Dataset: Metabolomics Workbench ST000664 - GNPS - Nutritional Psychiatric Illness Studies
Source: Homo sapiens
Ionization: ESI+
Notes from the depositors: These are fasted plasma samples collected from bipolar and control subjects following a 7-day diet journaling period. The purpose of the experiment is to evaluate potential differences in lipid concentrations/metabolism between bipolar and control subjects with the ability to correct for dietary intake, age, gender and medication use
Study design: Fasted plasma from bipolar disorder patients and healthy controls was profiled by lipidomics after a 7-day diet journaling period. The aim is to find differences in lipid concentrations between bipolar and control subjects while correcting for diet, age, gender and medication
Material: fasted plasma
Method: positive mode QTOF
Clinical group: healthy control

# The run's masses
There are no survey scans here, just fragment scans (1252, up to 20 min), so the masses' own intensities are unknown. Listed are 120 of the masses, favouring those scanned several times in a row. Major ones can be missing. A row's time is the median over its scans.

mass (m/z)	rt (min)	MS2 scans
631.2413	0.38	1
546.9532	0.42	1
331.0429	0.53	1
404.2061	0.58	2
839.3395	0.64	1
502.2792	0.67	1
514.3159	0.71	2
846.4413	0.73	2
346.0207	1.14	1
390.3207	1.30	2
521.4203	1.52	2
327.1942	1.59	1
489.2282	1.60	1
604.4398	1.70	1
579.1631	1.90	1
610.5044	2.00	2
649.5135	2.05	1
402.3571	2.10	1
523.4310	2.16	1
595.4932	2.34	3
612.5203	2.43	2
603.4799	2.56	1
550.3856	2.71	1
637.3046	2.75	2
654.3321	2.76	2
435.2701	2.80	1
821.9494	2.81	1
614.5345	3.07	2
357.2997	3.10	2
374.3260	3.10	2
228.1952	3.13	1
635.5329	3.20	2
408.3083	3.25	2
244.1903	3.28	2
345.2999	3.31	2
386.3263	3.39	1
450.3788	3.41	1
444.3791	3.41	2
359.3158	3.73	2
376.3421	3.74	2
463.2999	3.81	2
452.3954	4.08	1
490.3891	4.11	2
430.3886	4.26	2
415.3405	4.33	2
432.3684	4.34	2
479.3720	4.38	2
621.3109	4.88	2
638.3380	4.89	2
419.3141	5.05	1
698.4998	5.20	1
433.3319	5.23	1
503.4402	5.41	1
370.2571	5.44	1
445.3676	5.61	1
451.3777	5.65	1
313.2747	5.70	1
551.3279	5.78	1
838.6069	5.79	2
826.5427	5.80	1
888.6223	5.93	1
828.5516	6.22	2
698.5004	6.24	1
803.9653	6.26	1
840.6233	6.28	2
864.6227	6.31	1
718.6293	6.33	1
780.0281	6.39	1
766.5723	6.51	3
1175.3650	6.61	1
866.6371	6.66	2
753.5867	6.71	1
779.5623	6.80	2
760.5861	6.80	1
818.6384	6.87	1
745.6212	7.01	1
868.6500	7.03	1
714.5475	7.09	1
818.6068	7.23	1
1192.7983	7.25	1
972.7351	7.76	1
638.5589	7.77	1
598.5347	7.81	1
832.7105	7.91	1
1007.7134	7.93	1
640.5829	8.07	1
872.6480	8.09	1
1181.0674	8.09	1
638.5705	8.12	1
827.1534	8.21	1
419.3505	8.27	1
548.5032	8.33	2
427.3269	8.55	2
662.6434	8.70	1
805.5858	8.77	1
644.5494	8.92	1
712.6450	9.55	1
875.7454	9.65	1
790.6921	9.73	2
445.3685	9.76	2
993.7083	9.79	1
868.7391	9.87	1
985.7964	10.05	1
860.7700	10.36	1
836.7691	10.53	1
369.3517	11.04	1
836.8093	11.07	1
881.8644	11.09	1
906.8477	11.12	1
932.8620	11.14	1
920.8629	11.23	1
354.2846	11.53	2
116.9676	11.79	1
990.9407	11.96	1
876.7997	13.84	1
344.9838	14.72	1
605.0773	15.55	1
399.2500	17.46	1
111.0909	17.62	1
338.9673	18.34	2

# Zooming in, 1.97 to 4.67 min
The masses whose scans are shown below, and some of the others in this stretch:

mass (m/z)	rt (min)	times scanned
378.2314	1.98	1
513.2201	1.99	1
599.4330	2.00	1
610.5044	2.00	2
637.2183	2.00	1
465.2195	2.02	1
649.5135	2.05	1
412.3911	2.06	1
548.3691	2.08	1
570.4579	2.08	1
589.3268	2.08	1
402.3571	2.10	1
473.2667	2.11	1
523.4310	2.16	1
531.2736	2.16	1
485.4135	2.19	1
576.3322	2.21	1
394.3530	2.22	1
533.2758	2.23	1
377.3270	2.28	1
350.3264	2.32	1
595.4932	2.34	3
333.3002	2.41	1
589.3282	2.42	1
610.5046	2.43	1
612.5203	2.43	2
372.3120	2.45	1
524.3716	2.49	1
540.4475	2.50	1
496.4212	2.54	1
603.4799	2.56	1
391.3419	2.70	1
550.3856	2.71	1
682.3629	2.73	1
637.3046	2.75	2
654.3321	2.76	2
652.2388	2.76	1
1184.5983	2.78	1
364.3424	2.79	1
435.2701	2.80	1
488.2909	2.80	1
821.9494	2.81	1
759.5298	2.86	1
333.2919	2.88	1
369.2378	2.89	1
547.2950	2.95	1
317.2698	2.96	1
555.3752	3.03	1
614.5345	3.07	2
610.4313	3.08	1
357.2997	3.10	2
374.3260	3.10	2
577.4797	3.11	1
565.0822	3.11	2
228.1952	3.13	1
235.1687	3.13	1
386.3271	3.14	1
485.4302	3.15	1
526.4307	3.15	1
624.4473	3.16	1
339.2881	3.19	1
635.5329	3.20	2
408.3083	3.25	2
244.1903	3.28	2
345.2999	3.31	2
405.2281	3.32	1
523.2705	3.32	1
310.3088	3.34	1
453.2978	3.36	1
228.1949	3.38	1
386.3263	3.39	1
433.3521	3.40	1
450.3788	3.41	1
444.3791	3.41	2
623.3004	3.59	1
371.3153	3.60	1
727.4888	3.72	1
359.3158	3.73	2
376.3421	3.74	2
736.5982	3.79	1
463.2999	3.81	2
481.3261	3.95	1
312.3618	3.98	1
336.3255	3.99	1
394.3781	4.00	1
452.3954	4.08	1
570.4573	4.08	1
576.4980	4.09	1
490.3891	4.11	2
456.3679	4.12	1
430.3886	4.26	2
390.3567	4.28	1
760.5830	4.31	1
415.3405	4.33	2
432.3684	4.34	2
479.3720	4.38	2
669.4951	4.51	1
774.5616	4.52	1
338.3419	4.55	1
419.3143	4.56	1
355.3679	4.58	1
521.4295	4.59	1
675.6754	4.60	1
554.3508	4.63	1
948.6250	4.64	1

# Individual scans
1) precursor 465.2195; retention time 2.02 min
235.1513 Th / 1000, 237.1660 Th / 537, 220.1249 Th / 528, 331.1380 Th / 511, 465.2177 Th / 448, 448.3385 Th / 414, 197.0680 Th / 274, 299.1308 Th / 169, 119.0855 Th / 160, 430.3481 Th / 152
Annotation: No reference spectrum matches. No formula scored well. Fragments with one fitting formula: 119.0855 C9H11+.

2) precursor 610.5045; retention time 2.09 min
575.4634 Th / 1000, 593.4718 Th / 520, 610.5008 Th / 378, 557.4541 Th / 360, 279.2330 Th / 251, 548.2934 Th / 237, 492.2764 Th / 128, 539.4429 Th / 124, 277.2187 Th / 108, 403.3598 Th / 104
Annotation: Composition C36H68NO6+; not identified further. A better scan would help confirm this.

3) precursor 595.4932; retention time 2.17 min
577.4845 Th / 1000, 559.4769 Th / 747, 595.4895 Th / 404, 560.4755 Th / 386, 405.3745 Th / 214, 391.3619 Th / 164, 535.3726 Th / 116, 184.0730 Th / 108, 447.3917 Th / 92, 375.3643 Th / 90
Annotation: Composition C36H67O6+; not identified further. A better scan would help confirm this.

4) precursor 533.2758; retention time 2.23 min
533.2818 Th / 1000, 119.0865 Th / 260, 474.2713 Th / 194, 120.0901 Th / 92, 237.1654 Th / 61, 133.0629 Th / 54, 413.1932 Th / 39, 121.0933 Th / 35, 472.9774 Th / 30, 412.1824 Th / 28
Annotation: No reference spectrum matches. No formula scored well. Fragments with one fitting formula: 119.0865 C9H11+.

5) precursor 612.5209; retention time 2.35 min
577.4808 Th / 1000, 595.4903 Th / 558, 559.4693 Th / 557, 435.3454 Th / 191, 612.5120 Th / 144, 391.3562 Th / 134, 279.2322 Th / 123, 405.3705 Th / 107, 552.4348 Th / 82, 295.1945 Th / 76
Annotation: Likely formula C36H66O6 ([M+NH4]+, ion C36H70NO6+).
Annotated peaks: m/z 595.4903 C36H67O6+ | m/z 577.4808 C36H65O5+ | m/z 559.4693 C36H63O4+ | m/z 391.3562 C26H47O2+ | m/z 279.2322 C18H31O2+

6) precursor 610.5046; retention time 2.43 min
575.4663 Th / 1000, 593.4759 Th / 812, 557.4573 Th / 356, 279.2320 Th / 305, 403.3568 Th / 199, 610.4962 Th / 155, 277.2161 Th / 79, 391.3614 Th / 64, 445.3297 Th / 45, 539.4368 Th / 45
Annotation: Likely formula C36H64O6 ([M+NH4]+, ion C36H68NO6+).
Annotated peaks: m/z 593.4759 C36H65O6+ | m/z 575.4663 C36H63O5+ | m/z 557.4573 C36H61O4+ | m/z 403.3568 C27H47O2+ | m/z 279.2320 C18H31O2+ | m/z 277.2161 C18H29O2+

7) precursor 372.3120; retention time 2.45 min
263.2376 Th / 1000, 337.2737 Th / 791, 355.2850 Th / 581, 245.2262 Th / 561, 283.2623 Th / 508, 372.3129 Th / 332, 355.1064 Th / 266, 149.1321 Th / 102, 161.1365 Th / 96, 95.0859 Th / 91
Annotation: [M+NH4]+ of MG 18:2, C21H38O4.
Annotated peaks: m/z 372.3129 C21H42NO4+ precursor | m/z 355.2850 C21H39O4+ | m/z 337.2737 C21H37O3+ | m/z 283.2623 C18H35O2+ | m/z 263.2376 C18H31O+ | m/z 245.2262 C18H29+ | m/z 149.1321 C11H17+ | m/z 95.0859 C7H11+

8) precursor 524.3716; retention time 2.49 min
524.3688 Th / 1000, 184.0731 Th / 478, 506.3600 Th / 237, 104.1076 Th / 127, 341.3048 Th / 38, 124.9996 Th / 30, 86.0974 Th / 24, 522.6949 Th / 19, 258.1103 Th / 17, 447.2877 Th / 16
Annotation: lysophosphatidylcholine; LPC 18:0; C26H54NO7P; [M+H]+. The spectrum gives chain length, not branching or attachment site.
Annotated peaks: m/z 524.3688 C26H55NO7P+ precursor | m/z 506.3600 C26H53NO6P+ | m/z 341.3048 C21H41O3+ | m/z 184.0731 C5H15NO4P+ | m/z 124.9996 C2H6O4P+ | m/z 104.1076 C5H14NO+ | m/z 86.0974 C5H12N+

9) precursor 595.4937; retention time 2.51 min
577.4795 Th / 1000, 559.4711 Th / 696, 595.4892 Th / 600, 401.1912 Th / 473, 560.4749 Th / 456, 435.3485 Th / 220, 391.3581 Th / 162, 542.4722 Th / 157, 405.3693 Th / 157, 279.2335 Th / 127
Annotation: Likely formula C36H66O6 ([M+H]+, ion C36H67O6+).

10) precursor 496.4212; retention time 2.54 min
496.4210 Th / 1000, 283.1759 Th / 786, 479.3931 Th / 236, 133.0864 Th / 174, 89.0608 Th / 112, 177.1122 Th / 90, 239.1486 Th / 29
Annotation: Likely formula C26H54O7 ([M+NH4]+, ion C26H58NO7+). Likely class: Organooxygen compounds.
Annotated peaks: m/z 496.4210 C26H58NO7+ precursor | m/z 479.3931 C26H55O7+ | m/z 283.1759 C12H27O7+

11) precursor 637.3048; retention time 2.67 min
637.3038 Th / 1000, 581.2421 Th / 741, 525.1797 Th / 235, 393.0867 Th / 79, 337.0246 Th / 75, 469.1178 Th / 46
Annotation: Tentative composition C33H51O8P2+. This ion alone may not settle the call.
Annotated peaks: m/z 637.3038 C33H51O8P2+ precursor | m/z 581.2421 C29H43O8P2+ | m/z 525.1797 C25H35O8P2+ | m/z 469.1178 C21H27O8P2+ | m/z 393.0867 C15H23O8P2+

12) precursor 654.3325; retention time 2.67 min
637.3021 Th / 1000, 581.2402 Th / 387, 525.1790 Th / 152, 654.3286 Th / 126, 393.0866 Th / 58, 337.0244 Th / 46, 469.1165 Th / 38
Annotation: [M+NH4]+ of C33H50O8P2; best candidate, uncertain: CC(C)(C)c1ccc(OP2(=O)OCC3(CO2)COP(=O)(Oc2ccc(C(C)(C)C)cc2C(C)(C)C)OC3)c(C(C)(C)C)c1.
Annotated peaks: m/z 654.3286 C33H54NO8P2+ precursor | m/z 637.3021 C33H51O8P2+ | m/z 581.2402 C29H43O8P2+ | m/z 525.1790 C25H35O8P2+ | m/z 393.0866 C15H23O8P2+
Ranked candidates for C33H50O8P2 [M+NH4]+: CC(C)(C)c1ccc(OP2(=O)OCC3(CO2)COP(=O)(Oc2ccc(C(C)(C)C)cc2C(C)(C)C)OC3)c(C(C)(C)C)c1 63% | not listed 37%

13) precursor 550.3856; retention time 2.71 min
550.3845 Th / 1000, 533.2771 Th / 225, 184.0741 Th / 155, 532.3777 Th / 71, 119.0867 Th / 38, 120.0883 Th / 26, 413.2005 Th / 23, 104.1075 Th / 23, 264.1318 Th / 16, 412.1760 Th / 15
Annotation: [M+H]+ of LPC 20:1, C28H56NO7P (rule-based lipid annotation).
Annotated peaks: m/z 550.3845 C28H57NO7P+ precursor | m/z 532.3777 C28H55NO6P+ | m/z 184.0741 C5H15NO4P+ | m/z 119.0867 C9H11+ | m/z 104.1075 C5H14NO+

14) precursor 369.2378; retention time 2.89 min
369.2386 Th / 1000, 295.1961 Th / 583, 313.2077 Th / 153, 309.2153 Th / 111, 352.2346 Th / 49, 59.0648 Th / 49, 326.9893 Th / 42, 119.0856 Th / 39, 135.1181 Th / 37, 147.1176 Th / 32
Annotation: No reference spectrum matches. No formula scored well. Fragments with one fitting formula: 147.1176 C11H15+, 135.1181 C10H15+, 119.0856 C9H11+.

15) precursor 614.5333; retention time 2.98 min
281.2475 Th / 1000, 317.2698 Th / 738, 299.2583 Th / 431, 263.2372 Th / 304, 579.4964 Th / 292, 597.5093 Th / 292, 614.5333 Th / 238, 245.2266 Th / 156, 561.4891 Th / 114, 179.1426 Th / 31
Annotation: Likely formula C36H68O6 ([M+NH4]+, ion C36H72NO6+).
Annotated peaks: m/z 614.5333 C36H72NO6+ precursor | m/z 597.5093 C36H69O6+ | m/z 579.4964 C36H67O5+ | m/z 561.4891 C36H65O4+ | m/z 317.2698 C18H37O4+ | m/z 299.2583 C18H35O3+ | m/z 281.2475 C18H33O2+ | m/z 263.2372 C18H31O+ | m/z 245.2266 C18H29+

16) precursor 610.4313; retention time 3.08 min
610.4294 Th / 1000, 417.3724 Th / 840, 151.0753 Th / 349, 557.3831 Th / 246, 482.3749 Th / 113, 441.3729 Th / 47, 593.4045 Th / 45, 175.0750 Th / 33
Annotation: Likely formula C34H56O8 ([M+NH4]+, ion C34H60NO8+). Likely class: Prenol lipids.
Annotated peaks: m/z 610.4294 C34H60NO8+ precursor | m/z 593.4045 C34H57O8+ | m/z 557.3831 C34H53O6+ | m/z 482.3749 C32H50O3+• | m/z 441.3729 C30H49O2+ | m/z 417.3724 C28H49O2+ | m/z 151.0753 C9H11O2+
Ranked candidates for C34H56O8 [M+NH4]+: Cc1c(OC2OC(C(=O)O)C(O)C(O)C2O)cc2c(c1C)OC(C)(CCCC(C)CCCC(C)CCCC(C)C)CC2 (in silico) 19% | not listed 81%

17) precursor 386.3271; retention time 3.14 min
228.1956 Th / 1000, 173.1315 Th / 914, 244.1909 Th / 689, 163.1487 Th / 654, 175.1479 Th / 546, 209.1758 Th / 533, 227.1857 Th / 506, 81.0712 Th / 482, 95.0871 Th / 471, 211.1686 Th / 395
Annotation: Tentative composition C22H44NO4+. This ion alone may not settle the call.
Annotated peaks: m/z 244.1909 C13H26NO3+ | m/z 228.1956 C13H26NO2+ | m/z 211.1686 C13H23O2+ | m/z 175.1479 C13H19+ | m/z 163.1487 C12H19+

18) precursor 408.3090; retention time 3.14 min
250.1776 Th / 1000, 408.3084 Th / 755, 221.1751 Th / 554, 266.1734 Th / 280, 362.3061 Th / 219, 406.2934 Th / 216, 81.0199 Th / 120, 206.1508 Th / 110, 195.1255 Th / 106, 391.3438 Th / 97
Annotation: Composition C24H42NO4+; not identified further. A better scan would help confirm this.

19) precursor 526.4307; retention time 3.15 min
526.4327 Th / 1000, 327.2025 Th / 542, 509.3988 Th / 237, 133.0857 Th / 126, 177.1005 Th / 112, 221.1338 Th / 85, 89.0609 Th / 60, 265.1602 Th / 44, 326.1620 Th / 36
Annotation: Composition C27H60NO8+; not identified further. Likely class: Organooxygen compounds.
Annotated peaks: m/z 526.4327 C27H60NO8+ precursor | m/z 327.2025 C14H31O8+

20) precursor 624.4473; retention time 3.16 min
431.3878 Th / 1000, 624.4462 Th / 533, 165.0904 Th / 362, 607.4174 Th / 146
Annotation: Likely formula C35H58O8 ([M+NH4]+, ion C35H62NO8+). Likely class: Prenol lipids.
Annotated peaks: m/z 607.4174 C35H59O8+ | m/z 431.3878 C29H51O2+ | m/z 165.0904 C10H13O2+
Ranked candidates for C35H58O8 [M+NH4]+: Cc1c(C)c2c(c(C)c1OC1OC(C(=O)O)C(O)C(O)C1O)CCC(C)(CCCC(C)CCCC(C)CCCC(C)C)O2 (in silico) 23% | not listed 77%

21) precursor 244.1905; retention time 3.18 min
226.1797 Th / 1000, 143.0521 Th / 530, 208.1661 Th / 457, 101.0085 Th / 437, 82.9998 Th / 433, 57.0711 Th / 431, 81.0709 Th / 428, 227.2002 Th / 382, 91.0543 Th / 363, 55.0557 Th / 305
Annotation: Composition C13H26NO3+; not identified further.

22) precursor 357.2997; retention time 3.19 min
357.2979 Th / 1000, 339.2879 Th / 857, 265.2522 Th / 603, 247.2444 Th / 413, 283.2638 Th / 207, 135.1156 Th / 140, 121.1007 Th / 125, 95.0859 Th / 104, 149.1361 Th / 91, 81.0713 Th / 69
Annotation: MG 18:1, C21H40O4, [M+H]+ (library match). Compound class: monoacylglycerol.
Annotated peaks: m/z 357.2979 C21H41O4+ precursor | m/z 339.2879 C21H39O3+ | m/z 283.2638 C18H35O2+ | m/z 265.2522 C18H33O+ | m/z 121.1007 C9H13+ | m/z 95.0859 C7H11+

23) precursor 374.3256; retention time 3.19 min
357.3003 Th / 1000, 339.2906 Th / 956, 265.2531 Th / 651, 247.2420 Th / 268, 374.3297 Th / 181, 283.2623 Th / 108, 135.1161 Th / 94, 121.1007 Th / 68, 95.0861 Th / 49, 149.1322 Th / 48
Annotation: Appears at about the same time as scan 22, and the two masses fit one molecule, C21H40O4, as [M+H]+ there and [M+NH4]+ here. [M+NH4]+ of MG 18:1, C21H40O4.
Annotated peaks: m/z 374.3297 C21H44NO4+ precursor | m/z 357.3003 C21H41O4+ | m/z 339.2906 C21H39O3+ | m/z 283.2623 C18H35O2+ | m/z 265.2531 C18H33O+ | m/z 247.2420 C18H31+ | m/z 149.1322 C11H17+ | m/z 135.1161 C10H15+ | m/z 121.1007 C9H13+ | m/z 95.0861 C7H11+

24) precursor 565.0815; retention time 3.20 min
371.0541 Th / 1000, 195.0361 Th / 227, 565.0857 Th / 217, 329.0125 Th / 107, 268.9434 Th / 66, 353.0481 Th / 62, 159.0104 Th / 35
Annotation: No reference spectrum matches. Ranked ion formulas (unconfirmed): C16H27N2O16P2+, score 0.22.

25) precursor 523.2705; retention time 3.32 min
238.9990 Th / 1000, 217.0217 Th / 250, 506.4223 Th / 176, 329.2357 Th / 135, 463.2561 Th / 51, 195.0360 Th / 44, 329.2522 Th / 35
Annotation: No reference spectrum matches. Ranked ion formulas (unconfirmed): C28H45O5P2+, score 0.09.

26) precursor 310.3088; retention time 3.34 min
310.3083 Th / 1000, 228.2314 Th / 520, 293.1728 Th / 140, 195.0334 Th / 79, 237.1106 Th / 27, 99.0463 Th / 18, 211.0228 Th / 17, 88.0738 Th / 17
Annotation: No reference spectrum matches. Ranked ion formulas (unconfirmed): C20H40NO+, score 0.24.

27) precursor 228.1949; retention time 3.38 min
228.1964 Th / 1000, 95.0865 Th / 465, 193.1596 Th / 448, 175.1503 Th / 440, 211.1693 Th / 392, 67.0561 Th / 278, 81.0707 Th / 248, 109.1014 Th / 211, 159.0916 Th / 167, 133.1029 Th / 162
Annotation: Composition C13H26NO2+; not identified further. Likely class: Fatty Acyls.
Annotated peaks: m/z 228.1964 C13H26NO2+ precursor | m/z 211.1693 C13H23O2+ | m/z 193.1596 C13H21O+ | m/z 109.1014 C8H13+ | m/z 95.0865 C7H11+ | m/z 81.0707 C6H9+

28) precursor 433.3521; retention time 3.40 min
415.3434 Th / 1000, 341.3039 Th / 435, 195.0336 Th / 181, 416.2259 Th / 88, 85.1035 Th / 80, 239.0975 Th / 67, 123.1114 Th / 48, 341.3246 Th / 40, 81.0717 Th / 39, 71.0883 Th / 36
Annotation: Composition C24H49O6+; not identified further. This ion alone may not settle the call.
Annotated peaks: m/z 415.3434 C24H47O5+ | m/z 341.3039 C21H41O3+

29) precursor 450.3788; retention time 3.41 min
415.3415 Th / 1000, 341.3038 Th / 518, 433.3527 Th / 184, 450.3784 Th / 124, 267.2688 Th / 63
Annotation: [M+NH4]+ of C24H48O6; a weak lead is 3-(2,3-Dihydroxypropoxy)-2-hydroxypropyl stearate, CCCCCCCCCCCCCCCCCC(=O)OCC(O)COCC(O)CO or something close to it. Likely class: Glycerolipids.
Annotated peaks: m/z 450.3784 C24H52NO6+ precursor | m/z 433.3527 C24H49O6+ | m/z 415.3415 C24H47O5+ | m/z 341.3038 C21H41O3+

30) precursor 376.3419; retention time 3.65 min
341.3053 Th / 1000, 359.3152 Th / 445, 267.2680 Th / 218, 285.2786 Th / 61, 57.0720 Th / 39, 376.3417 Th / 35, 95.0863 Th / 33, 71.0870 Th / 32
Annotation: Likely formula C21H42O4 ([M+NH4]+, ion C21H46NO4+). Likely class: Glycerolipids.
Annotated peaks: m/z 376.3417 C21H46NO4+ precursor | m/z 359.3152 C21H43O4+ | m/z 341.3053 C21H41O3+ | m/z 285.2786 C18H37O2+ | m/z 267.2680 C18H35O+

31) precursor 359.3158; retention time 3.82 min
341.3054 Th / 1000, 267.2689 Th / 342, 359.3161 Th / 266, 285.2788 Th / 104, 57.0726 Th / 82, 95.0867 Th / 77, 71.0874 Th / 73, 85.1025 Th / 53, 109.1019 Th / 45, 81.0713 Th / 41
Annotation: Appears at about the same time as scan 30, and the two masses fit one molecule, C21H42O4, as [M+NH4]+ there and [M+H]+ here. C21H42O4, [M+H]+: MG 18:0 or an isomer (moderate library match). Compound class: monoacylglycerol.
Annotated peaks: m/z 359.3161 C21H43O4+ precursor | m/z 341.3054 C21H41O3+ | m/z 285.2788 C18H37O2+ | m/z 267.2689 C18H35O+ | m/z 109.1019 C8H13+ | m/z 95.0867 C7H11+

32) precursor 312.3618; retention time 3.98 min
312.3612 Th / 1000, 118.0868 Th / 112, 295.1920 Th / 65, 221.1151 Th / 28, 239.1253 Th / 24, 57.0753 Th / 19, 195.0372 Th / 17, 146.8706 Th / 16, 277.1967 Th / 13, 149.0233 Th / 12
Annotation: Tentative composition C21H46N+.

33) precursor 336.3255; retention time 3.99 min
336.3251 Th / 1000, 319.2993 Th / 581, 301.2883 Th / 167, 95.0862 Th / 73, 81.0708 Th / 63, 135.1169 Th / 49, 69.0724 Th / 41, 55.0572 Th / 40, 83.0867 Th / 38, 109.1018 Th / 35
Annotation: Composition C22H42NO+; not identified further.
Annotated peaks: m/z 336.3251 C22H42NO+ precursor | m/z 319.2993 C22H39O+ | m/z 301.2883 C22H37+ | m/z 135.1169 C10H15+ | m/z 109.1018 C8H13+ | m/z 95.0862 C7H11+ | m/z 83.0867 C6H11+ | m/z 81.0708 C6H9+

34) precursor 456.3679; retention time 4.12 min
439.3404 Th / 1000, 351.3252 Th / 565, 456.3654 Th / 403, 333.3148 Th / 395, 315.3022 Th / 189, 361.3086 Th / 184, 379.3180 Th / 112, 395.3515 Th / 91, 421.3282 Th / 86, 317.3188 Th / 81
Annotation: Likely formula C26H46O5 ([M+NH4]+, ion C26H50NO5+). Likely class: Fatty Acyls.
Annotated peaks: m/z 456.3654 C26H50NO5+ precursor | m/z 439.3404 C26H47O5+ | m/z 395.3515 C25H47O3+ | m/z 361.3086 C24H41O2+ | m/z 351.3252 C23H43O2+ | m/z 333.3148 C23H41O+ | m/z 317.3188 C23H41+
Ranked candidates for C26H46O5 [M+NH4]+: CCCCCCCCCCCCCCCCCC=C1CC(CO)(COC(C)=O)OC1=O 46% | not listed 54%

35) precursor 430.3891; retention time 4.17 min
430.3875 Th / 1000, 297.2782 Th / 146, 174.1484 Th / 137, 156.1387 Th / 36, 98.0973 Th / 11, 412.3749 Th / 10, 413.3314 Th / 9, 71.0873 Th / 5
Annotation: Likely formula C25H51NO4 ([M+H]+, ion C25H52NO4+). Likely class: Fatty Acyls.
Annotated peaks: m/z 430.3875 C25H52NO4+ precursor | m/z 297.2782 C19H37O2+ | m/z 174.1484 C9H20NO2+ | m/z 156.1387 C9H18NO+ | m/z 98.0973 C6H12N+
Ranked candidates for C25H51NO4 [M+H]+: CCCCCCCCCCCCCCCC(=O)OC(C)CN(CC(C)O)CC(C)O (in silico) 17% | not listed 83%

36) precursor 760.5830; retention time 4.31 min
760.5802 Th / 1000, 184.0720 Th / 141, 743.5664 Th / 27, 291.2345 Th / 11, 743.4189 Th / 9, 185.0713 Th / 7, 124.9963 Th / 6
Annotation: PC 34:1, C42H82NO8P, [M+H]+; phosphatidylcholine by its class-specific fragments.

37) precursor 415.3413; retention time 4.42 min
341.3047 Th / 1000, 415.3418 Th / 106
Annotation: Likely formula C24H46O5 ([M+H]+, ion C24H47O5+).
Annotated peaks: m/z 415.3418 C24H47O5+ precursor | m/z 341.3047 C21H41O3+

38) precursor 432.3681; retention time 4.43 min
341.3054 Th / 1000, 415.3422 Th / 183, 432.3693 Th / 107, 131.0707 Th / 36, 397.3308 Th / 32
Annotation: Appears at about the same time as scan 37, and together they fit one molecule, C24H46O5, as [M+H]+ there and [M+NH4]+ here. That would make the ion C24H50NO5+.
Annotated peaks: m/z 432.3693 C24H50NO5+ precursor | m/z 415.3422 C24H47O5+ | m/z 341.3054 C21H41O3+

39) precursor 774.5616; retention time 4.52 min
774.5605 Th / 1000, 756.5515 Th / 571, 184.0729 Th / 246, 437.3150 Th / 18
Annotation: Tentatively the lipid PC 34:2;O (C42H80NO9P, [M+H]+). A better scan would help confirm this.
Annotated peaks: m/z 774.5605 C42H81NO9P+ precursor | m/z 756.5515 C42H79NO8P+ | m/z 184.0729 C5H15NO4P+

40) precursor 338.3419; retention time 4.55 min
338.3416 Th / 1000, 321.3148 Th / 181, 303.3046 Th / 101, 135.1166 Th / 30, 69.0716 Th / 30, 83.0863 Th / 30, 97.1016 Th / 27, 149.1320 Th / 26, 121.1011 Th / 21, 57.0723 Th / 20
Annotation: Composition C22H44NO+; not identified further. Likely class: Fatty Acyls.
Annotated peaks: m/z 338.3416 C22H44NO+ precursor | m/z 321.3148 C22H41O+ | m/z 303.3046 C22H39+ | m/z 149.1320 C11H17+ | m/z 135.1166 C10H15+ | m/z 121.1011 C9H13+ | m/z 97.1016 C7H13+ | m/z 83.0863 C6H11+

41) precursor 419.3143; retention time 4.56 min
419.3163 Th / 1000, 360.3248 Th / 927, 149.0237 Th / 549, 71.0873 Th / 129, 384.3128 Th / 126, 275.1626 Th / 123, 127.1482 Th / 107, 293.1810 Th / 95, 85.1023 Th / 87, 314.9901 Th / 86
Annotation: Composition C26H43O4+; not identified further. A better scan would help confirm this.

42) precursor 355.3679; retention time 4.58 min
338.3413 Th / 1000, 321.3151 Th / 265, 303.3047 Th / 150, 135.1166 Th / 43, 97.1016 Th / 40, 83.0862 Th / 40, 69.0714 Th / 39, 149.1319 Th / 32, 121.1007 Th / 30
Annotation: Tentative composition C22H47N2O+.
Annotated peaks: m/z 338.3413 C22H44NO+ | m/z 135.1166 C10H15+

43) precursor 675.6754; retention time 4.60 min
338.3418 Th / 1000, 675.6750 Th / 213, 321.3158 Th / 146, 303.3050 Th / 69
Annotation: Composition C44H87N2O2+; not identified further. Likely class: Fatty Acyls.
Annotated peaks: m/z 675.6750 C44H87N2O2+ precursor | m/z 338.3418 C22H44NO+ | m/z 321.3158 C22H41O+ | m/z 303.3050 C22H39+

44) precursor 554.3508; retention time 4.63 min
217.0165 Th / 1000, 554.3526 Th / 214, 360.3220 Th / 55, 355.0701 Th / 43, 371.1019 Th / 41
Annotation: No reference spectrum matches. Ranked ion formulas (unconfirmed): C30H52NO6S+, score 0.13.

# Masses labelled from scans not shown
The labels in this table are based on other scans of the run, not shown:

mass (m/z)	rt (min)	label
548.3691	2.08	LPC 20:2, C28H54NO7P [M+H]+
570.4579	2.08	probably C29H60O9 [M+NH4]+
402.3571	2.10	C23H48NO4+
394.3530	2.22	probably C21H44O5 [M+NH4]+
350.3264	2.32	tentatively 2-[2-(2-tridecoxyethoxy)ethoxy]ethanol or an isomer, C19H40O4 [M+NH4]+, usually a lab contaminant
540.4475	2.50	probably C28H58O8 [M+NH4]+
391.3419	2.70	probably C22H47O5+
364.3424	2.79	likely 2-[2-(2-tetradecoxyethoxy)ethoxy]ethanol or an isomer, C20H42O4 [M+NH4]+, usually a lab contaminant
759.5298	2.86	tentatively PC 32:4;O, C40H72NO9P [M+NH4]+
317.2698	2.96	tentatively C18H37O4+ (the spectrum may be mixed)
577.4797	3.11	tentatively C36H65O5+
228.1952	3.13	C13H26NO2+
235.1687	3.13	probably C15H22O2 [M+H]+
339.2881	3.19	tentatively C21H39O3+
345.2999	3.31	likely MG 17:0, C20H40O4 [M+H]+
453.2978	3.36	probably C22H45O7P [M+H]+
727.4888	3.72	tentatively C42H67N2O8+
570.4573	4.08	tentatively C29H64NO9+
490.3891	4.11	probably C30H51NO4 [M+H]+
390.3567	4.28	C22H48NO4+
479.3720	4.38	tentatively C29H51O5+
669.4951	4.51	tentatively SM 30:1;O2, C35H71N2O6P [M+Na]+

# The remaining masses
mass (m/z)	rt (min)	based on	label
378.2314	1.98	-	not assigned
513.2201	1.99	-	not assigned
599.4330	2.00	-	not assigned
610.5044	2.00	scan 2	probably C36H68NO6+
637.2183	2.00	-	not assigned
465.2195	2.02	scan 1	not assigned
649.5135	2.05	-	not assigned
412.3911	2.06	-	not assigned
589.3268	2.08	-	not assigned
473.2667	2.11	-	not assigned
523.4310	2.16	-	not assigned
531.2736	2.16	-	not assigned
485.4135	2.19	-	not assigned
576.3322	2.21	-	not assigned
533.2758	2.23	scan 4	not assigned
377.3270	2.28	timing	probably [M+H]+ of the molecule that gives 394.3530 (C21H44O5)
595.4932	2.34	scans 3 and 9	probably C36H66O6 [M+H]+
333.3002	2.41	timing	probably [M+H]+ of the molecule that gives 350.3264 (tentatively 2-[2-(2-tridecoxyethoxy)ethoxy]ethanol or an isomer), usually a lab contaminant
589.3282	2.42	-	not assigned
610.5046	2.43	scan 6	probably C36H64O6 [M+NH4]+
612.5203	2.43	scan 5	probably C36H66O6 [M+NH4]+
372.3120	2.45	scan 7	MG 18:2, C21H38O4 [M+NH4]+
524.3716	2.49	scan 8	LPC 18:0, C26H54NO7P [M+H]+
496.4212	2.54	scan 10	probably C26H54O7 [M+NH4]+
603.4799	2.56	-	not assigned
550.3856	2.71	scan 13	LPC 20:1, C28H56NO7P [M+H]+
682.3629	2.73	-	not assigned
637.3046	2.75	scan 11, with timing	probably [M+H]+ of the molecule that gives 654.3321 (C33H50O8P2), usually a lab contaminant
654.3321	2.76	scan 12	tentatively CC(C)(C)c1ccc(OP2(=O)OCC3(CO2)COP(=O)(Oc2ccc(C(C)(C)C)cc2C(C)(C)C)OC3)c(C(C)(C)C)c1, C33H50O8P2 [M+NH4]+, usually a lab contaminant
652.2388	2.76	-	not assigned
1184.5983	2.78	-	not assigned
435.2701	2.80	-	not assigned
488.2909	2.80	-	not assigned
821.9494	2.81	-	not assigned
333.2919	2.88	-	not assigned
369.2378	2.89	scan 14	not assigned
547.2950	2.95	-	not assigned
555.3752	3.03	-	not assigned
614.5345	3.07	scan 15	probably C36H68O6 [M+NH4]+
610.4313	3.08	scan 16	probably C34H56O8 [M+NH4]+
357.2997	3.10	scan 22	putatively MG 18:1, C21H40O4 [M+H]+
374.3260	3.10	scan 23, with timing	probably [M+NH4]+ of the molecule that gives 357.2997 (putatively MG 18:1)
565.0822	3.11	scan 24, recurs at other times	not assigned (perhaps background, or a peak's tail)
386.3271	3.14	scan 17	tentatively C22H44NO4+
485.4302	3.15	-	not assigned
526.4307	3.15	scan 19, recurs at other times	C27H60NO8+ (perhaps background, or a peak's tail)
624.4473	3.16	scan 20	probably C35H58O8 [M+NH4]+
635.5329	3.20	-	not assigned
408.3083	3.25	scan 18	probably C24H42NO4+
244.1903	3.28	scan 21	probably C13H26NO3+
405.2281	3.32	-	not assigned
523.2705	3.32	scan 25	not assigned
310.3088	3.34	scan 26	not assigned
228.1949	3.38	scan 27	C13H26NO2+
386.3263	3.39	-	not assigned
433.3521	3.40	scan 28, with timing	probably [M+H]+ of the molecule that gives 450.3788 (C24H48O6), usually a lab contaminant
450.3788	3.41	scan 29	tentatively 3-(2,3-Dihydroxypropoxy)-2-hydroxypropyl stearate or an isomer, C24H48O6 [M+NH4]+, usually a lab contaminant
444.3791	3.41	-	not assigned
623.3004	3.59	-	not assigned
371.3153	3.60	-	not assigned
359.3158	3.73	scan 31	tentatively MG 18:0 or an isomer, C21H42O4 [M+H]+
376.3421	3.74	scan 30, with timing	probably [M+NH4]+ of the molecule that gives 359.3158 (tentatively MG 18:0 or an isomer)
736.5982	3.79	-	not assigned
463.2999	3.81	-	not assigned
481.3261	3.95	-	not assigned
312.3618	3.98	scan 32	tentatively C21H46N+
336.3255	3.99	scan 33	C22H42NO+
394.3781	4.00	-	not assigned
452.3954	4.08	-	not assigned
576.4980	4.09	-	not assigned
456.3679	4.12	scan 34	probably C26H46O5 [M+NH4]+
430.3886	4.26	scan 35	probably C25H51NO4 [M+H]+
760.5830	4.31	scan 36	PC 34:1, C42H82NO8P [M+H]+
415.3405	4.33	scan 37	probably C24H46O5 [M+H]+
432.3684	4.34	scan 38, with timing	probably [M+NH4]+ of the molecule that gives 415.3405 (C24H46O5)
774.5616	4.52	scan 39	tentatively PC 34:2;O, C42H80NO9P [M+H]+
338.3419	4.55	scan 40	C22H44NO+
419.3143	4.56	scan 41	probably C26H43O4+
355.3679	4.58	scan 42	tentatively C22H47N2O+
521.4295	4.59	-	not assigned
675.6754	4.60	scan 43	C44H87N2O2+
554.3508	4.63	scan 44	not assigned
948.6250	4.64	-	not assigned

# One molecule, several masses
- At 2.22 min, 2 masses probably come from one molecule, C21H44O5: 394.3530 [M+NH4]+ and 377.3270 [M+H]+.
- At 2.32 min, 2 masses probably come from one molecule, tentatively 2-[2-(2-tridecoxyethoxy)ethoxy]ethanol or an isomer (C19H40O4), usually a lab contaminant: 350.3264 [M+NH4]+ and 333.3002 [M+H]+.
- At 2.76 min, 2 masses probably come from one molecule, tentatively CC(C)(C)c1ccc(OP2(=O)OCC3(CO2)COP(=O)(Oc2ccc(C(C)(C)C)cc2C(C)(C)C)OC3)c(C(C)(C)C)c1 (C33H50O8P2), usually a lab contaminant: 654.3321 [M+NH4]+ and 637.3046 [M+H]+.
- At 3.10 min, 2 masses probably come from one molecule, putatively MG 18:1 (C21H40O4): 357.2997 [M+H]+ and 374.3260 [M+NH4]+.
- At 3.41 min, 2 masses probably come from one molecule, tentatively 3-(2,3-Dihydroxypropoxy)-2-hydroxypropyl stearate or an isomer (C24H48O6), usually a lab contaminant: 450.3788 [M+NH4]+ and 433.3521 [M+H]+.
- At 3.73 min, 2 masses probably come from one molecule, tentatively MG 18:0 or an isomer (C21H42O4): 359.3158 [M+H]+ and 376.3421 [M+NH4]+.
- At 4.33 min, 2 masses probably come from one molecule, C24H46O5: 415.3405 [M+H]+ and 432.3684 [M+NH4]+.